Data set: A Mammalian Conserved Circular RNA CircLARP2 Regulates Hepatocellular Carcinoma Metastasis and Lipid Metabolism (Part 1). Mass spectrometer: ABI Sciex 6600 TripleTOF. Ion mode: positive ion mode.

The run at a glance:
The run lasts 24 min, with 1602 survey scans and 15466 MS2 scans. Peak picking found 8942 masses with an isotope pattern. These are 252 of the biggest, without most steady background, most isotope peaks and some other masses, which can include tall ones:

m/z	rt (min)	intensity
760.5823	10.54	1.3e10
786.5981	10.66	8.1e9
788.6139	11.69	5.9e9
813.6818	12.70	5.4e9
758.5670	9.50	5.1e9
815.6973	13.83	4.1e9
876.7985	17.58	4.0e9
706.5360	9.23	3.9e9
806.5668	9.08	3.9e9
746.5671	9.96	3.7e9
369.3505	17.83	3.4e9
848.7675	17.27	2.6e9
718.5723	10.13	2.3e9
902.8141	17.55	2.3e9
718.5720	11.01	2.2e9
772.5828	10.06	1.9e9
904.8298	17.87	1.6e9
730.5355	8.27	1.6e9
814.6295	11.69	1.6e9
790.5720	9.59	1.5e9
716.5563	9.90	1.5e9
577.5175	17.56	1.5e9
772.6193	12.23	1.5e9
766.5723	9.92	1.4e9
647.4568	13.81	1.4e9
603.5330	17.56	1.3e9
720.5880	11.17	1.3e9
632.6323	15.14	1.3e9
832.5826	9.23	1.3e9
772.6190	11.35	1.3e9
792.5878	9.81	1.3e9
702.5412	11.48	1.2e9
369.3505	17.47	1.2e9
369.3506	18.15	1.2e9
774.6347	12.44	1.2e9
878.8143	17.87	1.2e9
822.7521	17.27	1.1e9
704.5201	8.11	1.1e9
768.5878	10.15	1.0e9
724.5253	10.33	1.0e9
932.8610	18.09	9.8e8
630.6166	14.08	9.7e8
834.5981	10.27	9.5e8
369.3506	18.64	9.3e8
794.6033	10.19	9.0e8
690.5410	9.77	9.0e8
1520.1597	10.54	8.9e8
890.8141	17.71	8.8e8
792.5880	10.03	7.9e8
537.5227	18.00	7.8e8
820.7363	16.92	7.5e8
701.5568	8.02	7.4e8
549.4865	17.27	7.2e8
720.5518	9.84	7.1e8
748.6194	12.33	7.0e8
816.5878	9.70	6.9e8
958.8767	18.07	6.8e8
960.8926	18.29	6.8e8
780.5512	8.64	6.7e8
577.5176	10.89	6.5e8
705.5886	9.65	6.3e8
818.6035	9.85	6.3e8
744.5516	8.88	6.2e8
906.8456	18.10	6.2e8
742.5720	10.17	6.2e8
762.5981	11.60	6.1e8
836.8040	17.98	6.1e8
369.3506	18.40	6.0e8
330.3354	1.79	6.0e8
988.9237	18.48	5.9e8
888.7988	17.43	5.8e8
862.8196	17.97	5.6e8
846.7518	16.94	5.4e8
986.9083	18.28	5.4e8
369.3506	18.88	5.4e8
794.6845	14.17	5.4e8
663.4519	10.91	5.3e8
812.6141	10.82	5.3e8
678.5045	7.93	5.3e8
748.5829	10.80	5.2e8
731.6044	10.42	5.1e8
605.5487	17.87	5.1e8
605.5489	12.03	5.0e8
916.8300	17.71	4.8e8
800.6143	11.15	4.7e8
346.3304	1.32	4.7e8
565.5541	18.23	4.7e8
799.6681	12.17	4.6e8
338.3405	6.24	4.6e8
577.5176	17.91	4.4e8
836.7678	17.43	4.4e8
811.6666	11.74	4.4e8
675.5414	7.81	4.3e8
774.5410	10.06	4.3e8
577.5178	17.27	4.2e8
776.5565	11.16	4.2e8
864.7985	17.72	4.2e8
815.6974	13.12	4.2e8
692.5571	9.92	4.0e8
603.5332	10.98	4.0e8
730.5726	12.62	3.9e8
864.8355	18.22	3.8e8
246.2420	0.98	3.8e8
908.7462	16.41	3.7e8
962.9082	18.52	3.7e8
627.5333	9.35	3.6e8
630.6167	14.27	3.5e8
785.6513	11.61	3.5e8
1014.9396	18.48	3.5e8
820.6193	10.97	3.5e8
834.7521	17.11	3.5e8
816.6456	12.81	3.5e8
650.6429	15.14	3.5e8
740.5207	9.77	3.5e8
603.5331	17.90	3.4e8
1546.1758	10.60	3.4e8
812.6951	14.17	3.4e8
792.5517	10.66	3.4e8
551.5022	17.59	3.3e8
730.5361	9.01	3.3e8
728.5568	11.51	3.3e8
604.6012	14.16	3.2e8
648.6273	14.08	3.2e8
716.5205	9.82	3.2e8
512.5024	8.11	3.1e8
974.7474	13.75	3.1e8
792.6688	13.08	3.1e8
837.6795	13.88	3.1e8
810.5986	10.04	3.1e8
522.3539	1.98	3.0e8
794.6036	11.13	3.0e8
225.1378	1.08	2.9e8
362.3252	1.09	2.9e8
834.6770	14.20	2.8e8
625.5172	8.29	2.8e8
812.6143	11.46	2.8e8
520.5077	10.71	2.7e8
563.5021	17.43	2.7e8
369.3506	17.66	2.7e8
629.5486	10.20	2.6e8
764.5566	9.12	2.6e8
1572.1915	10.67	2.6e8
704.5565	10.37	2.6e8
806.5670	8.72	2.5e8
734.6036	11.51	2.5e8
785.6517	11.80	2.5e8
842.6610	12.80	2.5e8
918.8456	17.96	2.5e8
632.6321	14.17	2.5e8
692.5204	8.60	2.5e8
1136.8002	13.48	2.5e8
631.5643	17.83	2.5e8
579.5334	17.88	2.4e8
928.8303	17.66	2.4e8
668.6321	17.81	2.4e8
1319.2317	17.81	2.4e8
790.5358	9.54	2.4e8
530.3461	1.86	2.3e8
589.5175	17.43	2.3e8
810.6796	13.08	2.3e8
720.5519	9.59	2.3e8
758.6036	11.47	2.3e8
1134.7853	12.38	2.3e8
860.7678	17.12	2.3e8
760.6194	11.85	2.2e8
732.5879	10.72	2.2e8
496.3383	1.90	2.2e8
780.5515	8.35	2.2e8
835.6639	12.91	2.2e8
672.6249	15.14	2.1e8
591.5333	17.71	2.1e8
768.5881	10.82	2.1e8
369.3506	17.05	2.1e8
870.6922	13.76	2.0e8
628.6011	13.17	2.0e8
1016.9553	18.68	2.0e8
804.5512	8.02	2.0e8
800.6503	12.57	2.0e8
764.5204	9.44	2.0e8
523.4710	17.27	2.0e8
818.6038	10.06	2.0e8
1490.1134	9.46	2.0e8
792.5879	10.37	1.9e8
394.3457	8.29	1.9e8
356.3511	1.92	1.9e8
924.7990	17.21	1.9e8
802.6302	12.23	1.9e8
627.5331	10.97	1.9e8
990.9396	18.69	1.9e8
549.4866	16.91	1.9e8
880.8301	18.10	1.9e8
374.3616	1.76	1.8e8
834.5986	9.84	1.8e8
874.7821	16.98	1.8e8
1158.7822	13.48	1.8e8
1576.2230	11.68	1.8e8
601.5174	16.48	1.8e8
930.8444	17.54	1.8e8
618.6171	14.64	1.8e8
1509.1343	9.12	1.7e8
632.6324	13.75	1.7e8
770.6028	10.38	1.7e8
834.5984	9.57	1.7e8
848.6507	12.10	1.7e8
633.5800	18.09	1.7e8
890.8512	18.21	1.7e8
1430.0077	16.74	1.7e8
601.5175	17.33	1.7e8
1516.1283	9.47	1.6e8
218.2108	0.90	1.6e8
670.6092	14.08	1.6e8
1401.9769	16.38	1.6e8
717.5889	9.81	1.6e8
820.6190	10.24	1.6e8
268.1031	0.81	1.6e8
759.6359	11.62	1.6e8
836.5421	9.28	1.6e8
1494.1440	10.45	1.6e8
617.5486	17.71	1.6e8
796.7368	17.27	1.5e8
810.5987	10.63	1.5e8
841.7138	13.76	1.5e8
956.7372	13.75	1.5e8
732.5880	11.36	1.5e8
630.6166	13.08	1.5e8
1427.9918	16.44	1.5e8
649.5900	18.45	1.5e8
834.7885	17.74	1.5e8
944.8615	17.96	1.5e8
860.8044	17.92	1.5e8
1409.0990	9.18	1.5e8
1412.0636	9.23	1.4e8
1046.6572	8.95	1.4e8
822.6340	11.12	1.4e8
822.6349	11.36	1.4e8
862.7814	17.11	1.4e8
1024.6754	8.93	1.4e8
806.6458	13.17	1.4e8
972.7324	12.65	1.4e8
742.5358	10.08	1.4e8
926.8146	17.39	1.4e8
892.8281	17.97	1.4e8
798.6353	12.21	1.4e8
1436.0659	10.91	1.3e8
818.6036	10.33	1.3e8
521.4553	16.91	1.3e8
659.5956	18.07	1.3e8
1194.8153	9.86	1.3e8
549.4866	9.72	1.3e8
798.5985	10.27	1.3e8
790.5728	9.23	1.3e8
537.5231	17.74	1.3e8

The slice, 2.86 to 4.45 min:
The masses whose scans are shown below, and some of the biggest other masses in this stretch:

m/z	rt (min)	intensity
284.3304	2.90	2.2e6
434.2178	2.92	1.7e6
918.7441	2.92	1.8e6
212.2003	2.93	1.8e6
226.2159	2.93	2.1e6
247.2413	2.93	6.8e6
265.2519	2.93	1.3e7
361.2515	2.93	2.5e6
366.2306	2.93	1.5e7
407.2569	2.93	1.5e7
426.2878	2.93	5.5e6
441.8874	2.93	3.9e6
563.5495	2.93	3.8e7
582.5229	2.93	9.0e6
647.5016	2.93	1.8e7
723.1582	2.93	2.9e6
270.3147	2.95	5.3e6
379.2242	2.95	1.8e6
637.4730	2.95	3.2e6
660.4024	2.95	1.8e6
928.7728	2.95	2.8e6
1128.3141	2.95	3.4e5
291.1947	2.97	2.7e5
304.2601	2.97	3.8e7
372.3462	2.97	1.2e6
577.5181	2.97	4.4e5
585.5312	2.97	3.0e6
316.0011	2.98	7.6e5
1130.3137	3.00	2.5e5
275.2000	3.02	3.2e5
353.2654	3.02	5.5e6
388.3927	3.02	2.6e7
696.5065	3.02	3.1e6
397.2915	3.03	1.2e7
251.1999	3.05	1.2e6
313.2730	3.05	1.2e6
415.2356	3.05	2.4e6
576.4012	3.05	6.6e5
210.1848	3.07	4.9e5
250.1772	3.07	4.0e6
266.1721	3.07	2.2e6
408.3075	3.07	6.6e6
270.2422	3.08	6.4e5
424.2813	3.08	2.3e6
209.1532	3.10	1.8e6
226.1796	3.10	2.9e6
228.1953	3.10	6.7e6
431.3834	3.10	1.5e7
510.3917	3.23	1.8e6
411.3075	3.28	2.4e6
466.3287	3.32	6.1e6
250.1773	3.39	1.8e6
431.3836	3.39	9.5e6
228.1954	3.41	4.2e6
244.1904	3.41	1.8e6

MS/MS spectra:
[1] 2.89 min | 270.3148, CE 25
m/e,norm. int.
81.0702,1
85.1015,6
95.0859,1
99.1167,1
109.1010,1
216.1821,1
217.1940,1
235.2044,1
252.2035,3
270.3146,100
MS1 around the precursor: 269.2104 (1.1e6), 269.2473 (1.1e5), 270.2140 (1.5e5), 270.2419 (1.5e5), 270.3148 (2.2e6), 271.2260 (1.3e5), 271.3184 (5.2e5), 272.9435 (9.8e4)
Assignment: Composition C18H40N+; not identified further. Class: Organonitrogen compounds.
Fragment ions: m/z 85.1015 C6H13+ | m/z 99.1167 C7H15+ | m/z 270.3146 C18H40N+ (precursor)

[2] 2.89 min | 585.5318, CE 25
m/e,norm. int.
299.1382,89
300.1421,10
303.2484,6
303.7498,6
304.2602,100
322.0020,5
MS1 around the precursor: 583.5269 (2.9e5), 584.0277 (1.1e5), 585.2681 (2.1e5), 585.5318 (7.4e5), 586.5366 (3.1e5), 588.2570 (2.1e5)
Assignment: Tentative composition C36H70N2NaO2+.

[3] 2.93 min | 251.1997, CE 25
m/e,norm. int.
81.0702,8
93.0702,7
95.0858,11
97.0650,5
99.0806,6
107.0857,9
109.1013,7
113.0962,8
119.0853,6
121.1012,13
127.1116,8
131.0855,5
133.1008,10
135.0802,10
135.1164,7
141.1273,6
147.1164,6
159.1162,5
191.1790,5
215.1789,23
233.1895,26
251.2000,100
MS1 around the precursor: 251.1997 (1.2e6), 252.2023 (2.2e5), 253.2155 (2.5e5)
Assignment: Composition C16H27O2+; not identified further.
Fragment ions: m/z 81.0702 C6H9+ | m/z 93.0702 C7H9+ | m/z 95.0858 C7H11+ | m/z 97.0650 C6H9O+ | m/z 99.0806 C6H11O+ | m/z 107.0857 C8H11+ | m/z 109.1013 C8H13+ | m/z 113.0962 C7H13O+ | m/z 119.0853 C9H11+ | m/z 121.1012 C9H13+ | m/z 127.1116 C8H15O+ | m/z 131.0855 C10H11+ | m/z 133.1008 C10H13+ | m/z 135.0802 C9H11O+ | m/z 135.1164 C10H15+ | m/z 141.1273 C9H17O+ | m/z 147.1164 C11H15+ | m/z 191.1790 C14H23+ (C2H4O2 lost) | m/z 215.1789 C16H23+ (2 H2O lost) | m/z 233.1895 C16H25O+ (H2O lost) | m/z 251.2000 C16H27O2+ (precursor)

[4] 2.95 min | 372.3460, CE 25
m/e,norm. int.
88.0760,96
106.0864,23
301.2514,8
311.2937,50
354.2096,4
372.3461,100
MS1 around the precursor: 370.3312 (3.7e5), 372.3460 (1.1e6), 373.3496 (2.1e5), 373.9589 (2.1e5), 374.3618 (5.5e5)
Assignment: C22H46NO3+; most likely C22H45NO3 as [M+H]+. No structure assigned.
Chance of each structure for C22H45NO3 [M+H]+: N,N-bis(2-hydroxyethyl)octadecanamide, CCCCCCCCCCCCCCCCCC(=O)N(CCO)CCO: 28% | 2-(2-hydroxyethylamino)ethyl octadecanoate, CCCCCCCCCCCCCCCCCC(=O)OCCNCCO: 24% | other: 48%
Fragment ions: m/z 88.0760 C4H10NO+ | m/z 106.0864 C4H12NO2+ | m/z 311.2937 C20H39O2+ (C2H7NO lost) | m/z 372.3461 C22H46NO3+ (precursor)

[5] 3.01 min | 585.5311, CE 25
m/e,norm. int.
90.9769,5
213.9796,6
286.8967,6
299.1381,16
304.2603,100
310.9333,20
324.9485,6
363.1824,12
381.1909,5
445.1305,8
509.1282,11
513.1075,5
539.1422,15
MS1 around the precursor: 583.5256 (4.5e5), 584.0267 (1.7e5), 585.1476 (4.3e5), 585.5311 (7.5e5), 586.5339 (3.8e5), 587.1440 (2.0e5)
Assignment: Composition C36H70N2NaO2+; not identified further. Another ion of the same compound would help confirm this.
Fragment ions: m/z 304.2603 C18H35NNaO+

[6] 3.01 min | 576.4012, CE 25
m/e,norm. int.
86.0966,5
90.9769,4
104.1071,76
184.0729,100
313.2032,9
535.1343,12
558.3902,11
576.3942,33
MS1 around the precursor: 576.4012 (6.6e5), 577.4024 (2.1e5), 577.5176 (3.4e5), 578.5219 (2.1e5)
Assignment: LPC 22:2, C30H58NO7P, [M+H]+; lysophosphatidylcholine by its class-specific fragments.
Fragment ions: m/z 86.0966 C5H12N+ | m/z 104.1071 C5H14NO+ | m/z 184.0729 C5H15NO4P+ | m/z 558.3902 C30H57NO6P+ (H2O lost)

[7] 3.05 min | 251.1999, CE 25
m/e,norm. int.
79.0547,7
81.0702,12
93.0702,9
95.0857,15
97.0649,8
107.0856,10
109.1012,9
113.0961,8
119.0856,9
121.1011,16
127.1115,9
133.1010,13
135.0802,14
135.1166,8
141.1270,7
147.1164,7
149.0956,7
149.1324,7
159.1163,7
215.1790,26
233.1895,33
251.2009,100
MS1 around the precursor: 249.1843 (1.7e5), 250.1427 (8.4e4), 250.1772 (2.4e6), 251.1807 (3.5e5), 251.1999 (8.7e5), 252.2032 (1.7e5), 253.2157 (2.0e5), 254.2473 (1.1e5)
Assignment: Composition C16H27O2+; not identified further.
Fragment ions: m/z 79.0547 C6H7+ | m/z 81.0702 C6H9+ | m/z 93.0702 C7H9+ | m/z 95.0857 C7H11+ | m/z 97.0649 C6H9O+ | m/z 107.0856 C8H11+ | m/z 109.1012 C8H13+ | m/z 113.0961 C7H13O+ | m/z 119.0856 C9H11+ | m/z 121.1011 C9H13+ | m/z 127.1115 C8H15O+ | m/z 133.1010 C10H13+ | m/z 135.0802 C9H11O+ | m/z 135.1166 C10H15+ | m/z 141.1270 C9H17O+ | m/z 147.1164 C11H15+ | m/z 149.0956 C10H13O+ | m/z 149.1324 C11H17+ | m/z 215.1790 C16H23+ (2 H2O lost) | m/z 233.1895 C16H25O+ (H2O lost) | m/z 251.2009 C16H27O2+ (precursor)

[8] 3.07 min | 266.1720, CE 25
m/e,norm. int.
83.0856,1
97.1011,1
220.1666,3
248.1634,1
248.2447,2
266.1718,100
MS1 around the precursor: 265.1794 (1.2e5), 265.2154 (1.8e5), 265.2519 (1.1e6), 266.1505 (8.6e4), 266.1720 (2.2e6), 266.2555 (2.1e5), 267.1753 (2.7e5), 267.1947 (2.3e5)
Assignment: Composition C13H25NNaO3+; not identified further.
Fragment ions: m/z 83.0856 C6H11+ | m/z 97.1011 C7H13+ | m/z 220.1666 C12H23NNaO+ (CH2O2 lost) | m/z 266.1718 C13H25NNaO3+ (precursor)

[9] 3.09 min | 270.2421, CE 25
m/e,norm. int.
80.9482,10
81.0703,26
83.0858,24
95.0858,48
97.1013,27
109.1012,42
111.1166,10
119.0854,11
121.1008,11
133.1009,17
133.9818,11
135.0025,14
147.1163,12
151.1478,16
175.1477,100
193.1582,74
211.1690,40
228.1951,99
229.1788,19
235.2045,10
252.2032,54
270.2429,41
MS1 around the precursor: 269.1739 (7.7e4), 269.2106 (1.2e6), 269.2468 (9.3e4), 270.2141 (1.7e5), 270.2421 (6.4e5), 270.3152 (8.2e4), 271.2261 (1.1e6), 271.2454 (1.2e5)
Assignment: Composition C16H32NO2+; not identified further.
Fragment ions: m/z 81.0703 C6H9+ | m/z 83.0858 C6H11+ | m/z 95.0858 C7H11+ | m/z 97.1013 C7H13+ | m/z 109.1012 C8H13+ | m/z 111.1166 C8H15+ | m/z 119.0854 C9H11+ | m/z 121.1008 C9H13+ | m/z 133.1009 C10H13+ | m/z 147.1163 C11H15+ | m/z 151.1478 C11H19+ | m/z 175.1477 C13H19+ | m/z 193.1582 C13H21O+ | m/z 211.1690 C13H23O2+ (C3H9N lost) | m/z 228.1951 C13H26NO2+ (C3H6 lost) | m/z 270.2429 C16H32NO2+ (precursor)

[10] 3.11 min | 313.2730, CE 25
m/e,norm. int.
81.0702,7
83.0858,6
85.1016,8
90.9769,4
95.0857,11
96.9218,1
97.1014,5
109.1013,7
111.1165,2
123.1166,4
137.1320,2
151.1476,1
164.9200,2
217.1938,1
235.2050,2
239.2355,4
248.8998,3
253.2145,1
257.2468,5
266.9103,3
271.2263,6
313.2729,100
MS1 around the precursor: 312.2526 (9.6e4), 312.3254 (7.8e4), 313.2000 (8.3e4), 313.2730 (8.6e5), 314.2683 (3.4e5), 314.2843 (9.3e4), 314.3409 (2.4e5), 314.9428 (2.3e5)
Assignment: Composition C19H37O3+; not identified further.
Fragment ions: m/z 81.0702 C6H9+ | m/z 83.0858 C6H11+ | m/z 85.1016 C6H13+ | m/z 95.0857 C7H11+ | m/z 97.1014 C7H13+ | m/z 109.1013 C8H13+ | m/z 111.1165 C8H15+ | m/z 123.1166 C9H15+ | m/z 137.1320 C10H17+ | m/z 151.1476 C11H19+ | m/z 235.2050 C16H27O+ | m/z 257.2468 C16H33O2+ (C3H4O lost) | m/z 271.2263 C16H31O3+ (C3H6 lost) | m/z 313.2729 C19H37O3+ (precursor)

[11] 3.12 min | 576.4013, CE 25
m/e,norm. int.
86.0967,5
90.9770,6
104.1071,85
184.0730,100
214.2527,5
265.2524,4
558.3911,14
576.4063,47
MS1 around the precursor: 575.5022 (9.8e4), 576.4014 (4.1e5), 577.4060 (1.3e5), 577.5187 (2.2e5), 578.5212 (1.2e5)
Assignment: Fragments are those of a lysophosphatidylcholine. Mass fits LPC 22:2, C30H58NO7P, as [M+H]+.
Fragment ions: m/z 86.0967 C5H12N+ | m/z 104.1071 C5H14NO+ | m/z 184.0730 C5H15NO4P+ | m/z 214.2527 C14H32N+ | m/z 265.2524 C18H33O+ | m/z 558.3911 C30H57NO6P+ (H2O lost) | m/z 576.4063 C30H59NO7P+ (precursor)

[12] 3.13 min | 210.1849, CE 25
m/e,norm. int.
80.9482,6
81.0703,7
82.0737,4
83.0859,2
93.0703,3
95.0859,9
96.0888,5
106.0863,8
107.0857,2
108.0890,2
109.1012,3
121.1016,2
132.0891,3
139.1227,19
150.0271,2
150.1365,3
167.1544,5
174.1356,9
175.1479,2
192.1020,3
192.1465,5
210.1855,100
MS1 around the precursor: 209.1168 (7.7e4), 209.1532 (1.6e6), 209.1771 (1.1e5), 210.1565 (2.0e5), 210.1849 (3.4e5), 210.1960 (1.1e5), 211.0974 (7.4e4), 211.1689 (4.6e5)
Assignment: Tentative composition C13H24NO+. The spectrum may be mixed.

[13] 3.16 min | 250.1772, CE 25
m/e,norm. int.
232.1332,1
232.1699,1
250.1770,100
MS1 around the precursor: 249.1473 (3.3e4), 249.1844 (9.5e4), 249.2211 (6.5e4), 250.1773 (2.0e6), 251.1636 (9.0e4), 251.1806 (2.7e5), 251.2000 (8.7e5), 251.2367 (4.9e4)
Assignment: Composition C13H25NNaO2+; not identified further. Another ion of the same compound would help confirm this.

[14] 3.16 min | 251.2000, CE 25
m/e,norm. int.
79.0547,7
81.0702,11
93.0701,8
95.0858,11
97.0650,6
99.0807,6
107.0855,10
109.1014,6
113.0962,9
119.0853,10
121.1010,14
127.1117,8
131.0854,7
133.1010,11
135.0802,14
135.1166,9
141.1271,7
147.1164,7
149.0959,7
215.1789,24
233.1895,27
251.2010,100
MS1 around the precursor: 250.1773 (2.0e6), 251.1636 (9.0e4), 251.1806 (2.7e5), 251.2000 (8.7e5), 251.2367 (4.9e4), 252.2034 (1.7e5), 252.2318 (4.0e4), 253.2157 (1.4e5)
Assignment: Composition C16H27O2+; not identified further.
Fragment ions: m/z 79.0547 C6H7+ | m/z 81.0702 C6H9+ | m/z 93.0701 C7H9+ | m/z 95.0858 C7H11+ | m/z 97.0650 C6H9O+ | m/z 99.0807 C6H11O+ | m/z 107.0855 C8H11+ | m/z 109.1014 C8H13+ | m/z 113.0962 C7H13O+ | m/z 119.0853 C9H11+ | m/z 121.1010 C9H13+ | m/z 127.1117 C8H15O+ | m/z 131.0854 C10H11+ | m/z 133.1010 C10H13+ | m/z 135.0802 C9H11O+ | m/z 135.1166 C10H15+ | m/z 141.1271 C9H17O+ | m/z 147.1164 C11H15+ | m/z 149.0959 C10H13O+ | m/z 215.1789 C16H23+ (2 H2O lost) | m/z 233.1895 C16H25O+ (H2O lost) | m/z 251.2010 C16H27O2+ (precursor)

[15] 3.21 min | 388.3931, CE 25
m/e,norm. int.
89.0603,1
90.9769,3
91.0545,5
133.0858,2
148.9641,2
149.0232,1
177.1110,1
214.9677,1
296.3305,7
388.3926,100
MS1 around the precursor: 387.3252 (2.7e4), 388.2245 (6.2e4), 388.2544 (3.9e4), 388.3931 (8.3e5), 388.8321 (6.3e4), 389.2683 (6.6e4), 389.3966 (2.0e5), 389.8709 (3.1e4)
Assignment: N-Benzyldimethylstearyl ammonium, CCCCCCCCCCCCCCCCCC[N+](C)(C)Cc1ccccc1 or a close isomer (C27H50N, [M]+).
Fragment ions: m/z 91.0545 C7H7+ | m/z 296.3305 C20H42N+ (C7H8 lost) | m/z 388.3926 C27H50N+ (precursor)

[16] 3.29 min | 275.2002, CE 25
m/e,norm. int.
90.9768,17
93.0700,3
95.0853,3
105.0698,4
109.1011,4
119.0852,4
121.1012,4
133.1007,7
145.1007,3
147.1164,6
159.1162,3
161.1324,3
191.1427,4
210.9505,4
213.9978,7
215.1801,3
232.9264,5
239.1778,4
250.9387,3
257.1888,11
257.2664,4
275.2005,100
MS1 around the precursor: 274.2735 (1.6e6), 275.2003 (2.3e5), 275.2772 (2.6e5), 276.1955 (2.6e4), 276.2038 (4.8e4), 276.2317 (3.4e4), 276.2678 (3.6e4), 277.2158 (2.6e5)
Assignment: Composition C18H27O2+; not identified further. The spectrum may be mixed.

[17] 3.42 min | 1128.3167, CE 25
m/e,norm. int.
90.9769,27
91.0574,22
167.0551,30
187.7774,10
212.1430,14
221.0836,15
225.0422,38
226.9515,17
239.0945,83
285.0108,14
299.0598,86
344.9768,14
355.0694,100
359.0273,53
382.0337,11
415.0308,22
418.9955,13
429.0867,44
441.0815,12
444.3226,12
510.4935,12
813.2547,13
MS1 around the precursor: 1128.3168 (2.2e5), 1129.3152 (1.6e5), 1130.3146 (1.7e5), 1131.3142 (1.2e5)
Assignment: Reads as siloxane background ion.

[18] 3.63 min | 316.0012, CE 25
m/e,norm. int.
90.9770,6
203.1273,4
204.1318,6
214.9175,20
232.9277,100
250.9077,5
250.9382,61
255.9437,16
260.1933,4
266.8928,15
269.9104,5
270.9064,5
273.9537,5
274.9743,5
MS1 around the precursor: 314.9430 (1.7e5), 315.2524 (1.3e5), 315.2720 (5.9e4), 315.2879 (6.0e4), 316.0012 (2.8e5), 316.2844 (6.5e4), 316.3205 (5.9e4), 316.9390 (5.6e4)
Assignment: Reads as inorganic or metal-containing ion.

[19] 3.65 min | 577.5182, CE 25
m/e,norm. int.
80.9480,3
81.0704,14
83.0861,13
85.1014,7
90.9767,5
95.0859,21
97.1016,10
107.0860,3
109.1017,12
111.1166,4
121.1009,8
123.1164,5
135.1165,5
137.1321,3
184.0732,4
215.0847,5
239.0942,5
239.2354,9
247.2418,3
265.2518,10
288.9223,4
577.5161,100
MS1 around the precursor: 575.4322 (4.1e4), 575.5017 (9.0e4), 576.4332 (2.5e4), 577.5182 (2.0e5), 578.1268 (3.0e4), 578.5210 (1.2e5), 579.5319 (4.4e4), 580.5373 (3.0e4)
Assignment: Composition C37H69O4+; not identified further.
Fragment ions: m/z 81.0704 C6H9+ | m/z 83.0861 C6H11+ | m/z 85.1014 C6H13+ | m/z 95.0859 C7H11+ | m/z 97.1016 C7H13+ | m/z 107.0860 C8H11+ | m/z 109.1017 C8H13+ | m/z 111.1166 C8H15+ | m/z 121.1009 C9H13+ | m/z 123.1164 C9H15+ | m/z 135.1165 C10H15+ | m/z 137.1321 C10H17+ | m/z 247.2418 C18H31+ | m/z 265.2518 C18H33O+ | m/z 577.5161 C37H69O4+ (precursor)

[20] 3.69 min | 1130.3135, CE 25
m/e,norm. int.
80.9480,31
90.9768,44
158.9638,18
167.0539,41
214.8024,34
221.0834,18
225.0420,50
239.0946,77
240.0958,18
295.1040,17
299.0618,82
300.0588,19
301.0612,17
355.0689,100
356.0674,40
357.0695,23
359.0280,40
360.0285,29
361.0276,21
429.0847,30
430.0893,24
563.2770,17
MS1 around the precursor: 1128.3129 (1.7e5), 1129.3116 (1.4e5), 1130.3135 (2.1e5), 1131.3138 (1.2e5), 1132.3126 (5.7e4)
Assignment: Reads as siloxane background ion.

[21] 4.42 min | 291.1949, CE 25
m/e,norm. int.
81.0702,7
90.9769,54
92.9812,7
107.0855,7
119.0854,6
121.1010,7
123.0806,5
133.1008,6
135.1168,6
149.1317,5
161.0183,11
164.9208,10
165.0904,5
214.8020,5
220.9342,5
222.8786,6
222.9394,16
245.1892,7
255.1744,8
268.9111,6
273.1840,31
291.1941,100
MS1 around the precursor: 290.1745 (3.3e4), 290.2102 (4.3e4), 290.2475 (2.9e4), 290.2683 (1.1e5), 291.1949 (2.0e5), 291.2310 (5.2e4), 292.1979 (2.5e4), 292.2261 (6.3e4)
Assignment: Tentative composition C18H27O3+.

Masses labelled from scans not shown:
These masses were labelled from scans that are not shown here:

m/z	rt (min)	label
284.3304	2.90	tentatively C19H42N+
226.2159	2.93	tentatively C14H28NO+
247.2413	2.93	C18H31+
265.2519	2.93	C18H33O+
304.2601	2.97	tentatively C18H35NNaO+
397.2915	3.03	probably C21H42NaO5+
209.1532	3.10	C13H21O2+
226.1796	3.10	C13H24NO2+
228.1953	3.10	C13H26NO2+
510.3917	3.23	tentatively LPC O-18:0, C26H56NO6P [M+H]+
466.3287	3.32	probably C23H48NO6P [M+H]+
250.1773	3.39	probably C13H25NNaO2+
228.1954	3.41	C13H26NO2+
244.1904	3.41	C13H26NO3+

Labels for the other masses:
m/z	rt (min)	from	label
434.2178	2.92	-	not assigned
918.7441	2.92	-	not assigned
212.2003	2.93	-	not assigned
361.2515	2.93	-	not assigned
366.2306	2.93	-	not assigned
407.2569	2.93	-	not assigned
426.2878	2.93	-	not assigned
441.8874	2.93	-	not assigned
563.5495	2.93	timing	probably [2M+H]+ of the molecule that gives 304.2601 (tentatively C18H35NO)
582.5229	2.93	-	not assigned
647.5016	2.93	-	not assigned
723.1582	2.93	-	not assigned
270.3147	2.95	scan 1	C18H40N+
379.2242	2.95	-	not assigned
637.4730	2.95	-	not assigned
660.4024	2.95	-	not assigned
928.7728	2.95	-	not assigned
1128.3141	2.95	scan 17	probably a siloxane background ion
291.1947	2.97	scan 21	tentatively C18H27O3+
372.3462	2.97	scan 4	probably C22H45NO3 [M+H]+
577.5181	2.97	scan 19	C37H69O4+
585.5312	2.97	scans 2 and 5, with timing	probably [2M+Na]+ of the molecule that gives 304.2601 (tentatively C18H35NO)
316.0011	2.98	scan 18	probably an inorganic or metal-containing ion
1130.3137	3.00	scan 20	probably a siloxane background ion
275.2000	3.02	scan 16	probably C18H27O2+ (the spectrum may be mixed)
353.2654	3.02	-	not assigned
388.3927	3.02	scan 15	N-Benzyldimethylstearyl ammonium or an isomer, C27H50N [M]+, usually a lab contaminant
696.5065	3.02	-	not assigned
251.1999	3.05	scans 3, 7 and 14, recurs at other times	C16H27O2+ (perhaps background, or a peak's tail)
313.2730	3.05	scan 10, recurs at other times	C19H37O3+ (perhaps background, or a peak's tail)
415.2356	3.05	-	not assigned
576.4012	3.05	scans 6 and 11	LPC 22:2, C30H58NO7P [M+H]+
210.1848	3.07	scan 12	tentatively C13H24NO+ (the spectrum may be mixed)
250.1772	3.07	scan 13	probably C13H25NNaO2+
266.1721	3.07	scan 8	C13H25NNaO3+
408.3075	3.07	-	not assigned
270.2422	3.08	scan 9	C16H32NO2+
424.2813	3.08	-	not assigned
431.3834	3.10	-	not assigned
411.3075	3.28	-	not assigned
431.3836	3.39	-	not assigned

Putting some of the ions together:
- At 2.97 min, 3 masses probably come from one molecule, C18H35NO: 304.2601 [M+Na]+, 563.5495 [2M+H]+ and 585.5312 [2M+Na]+.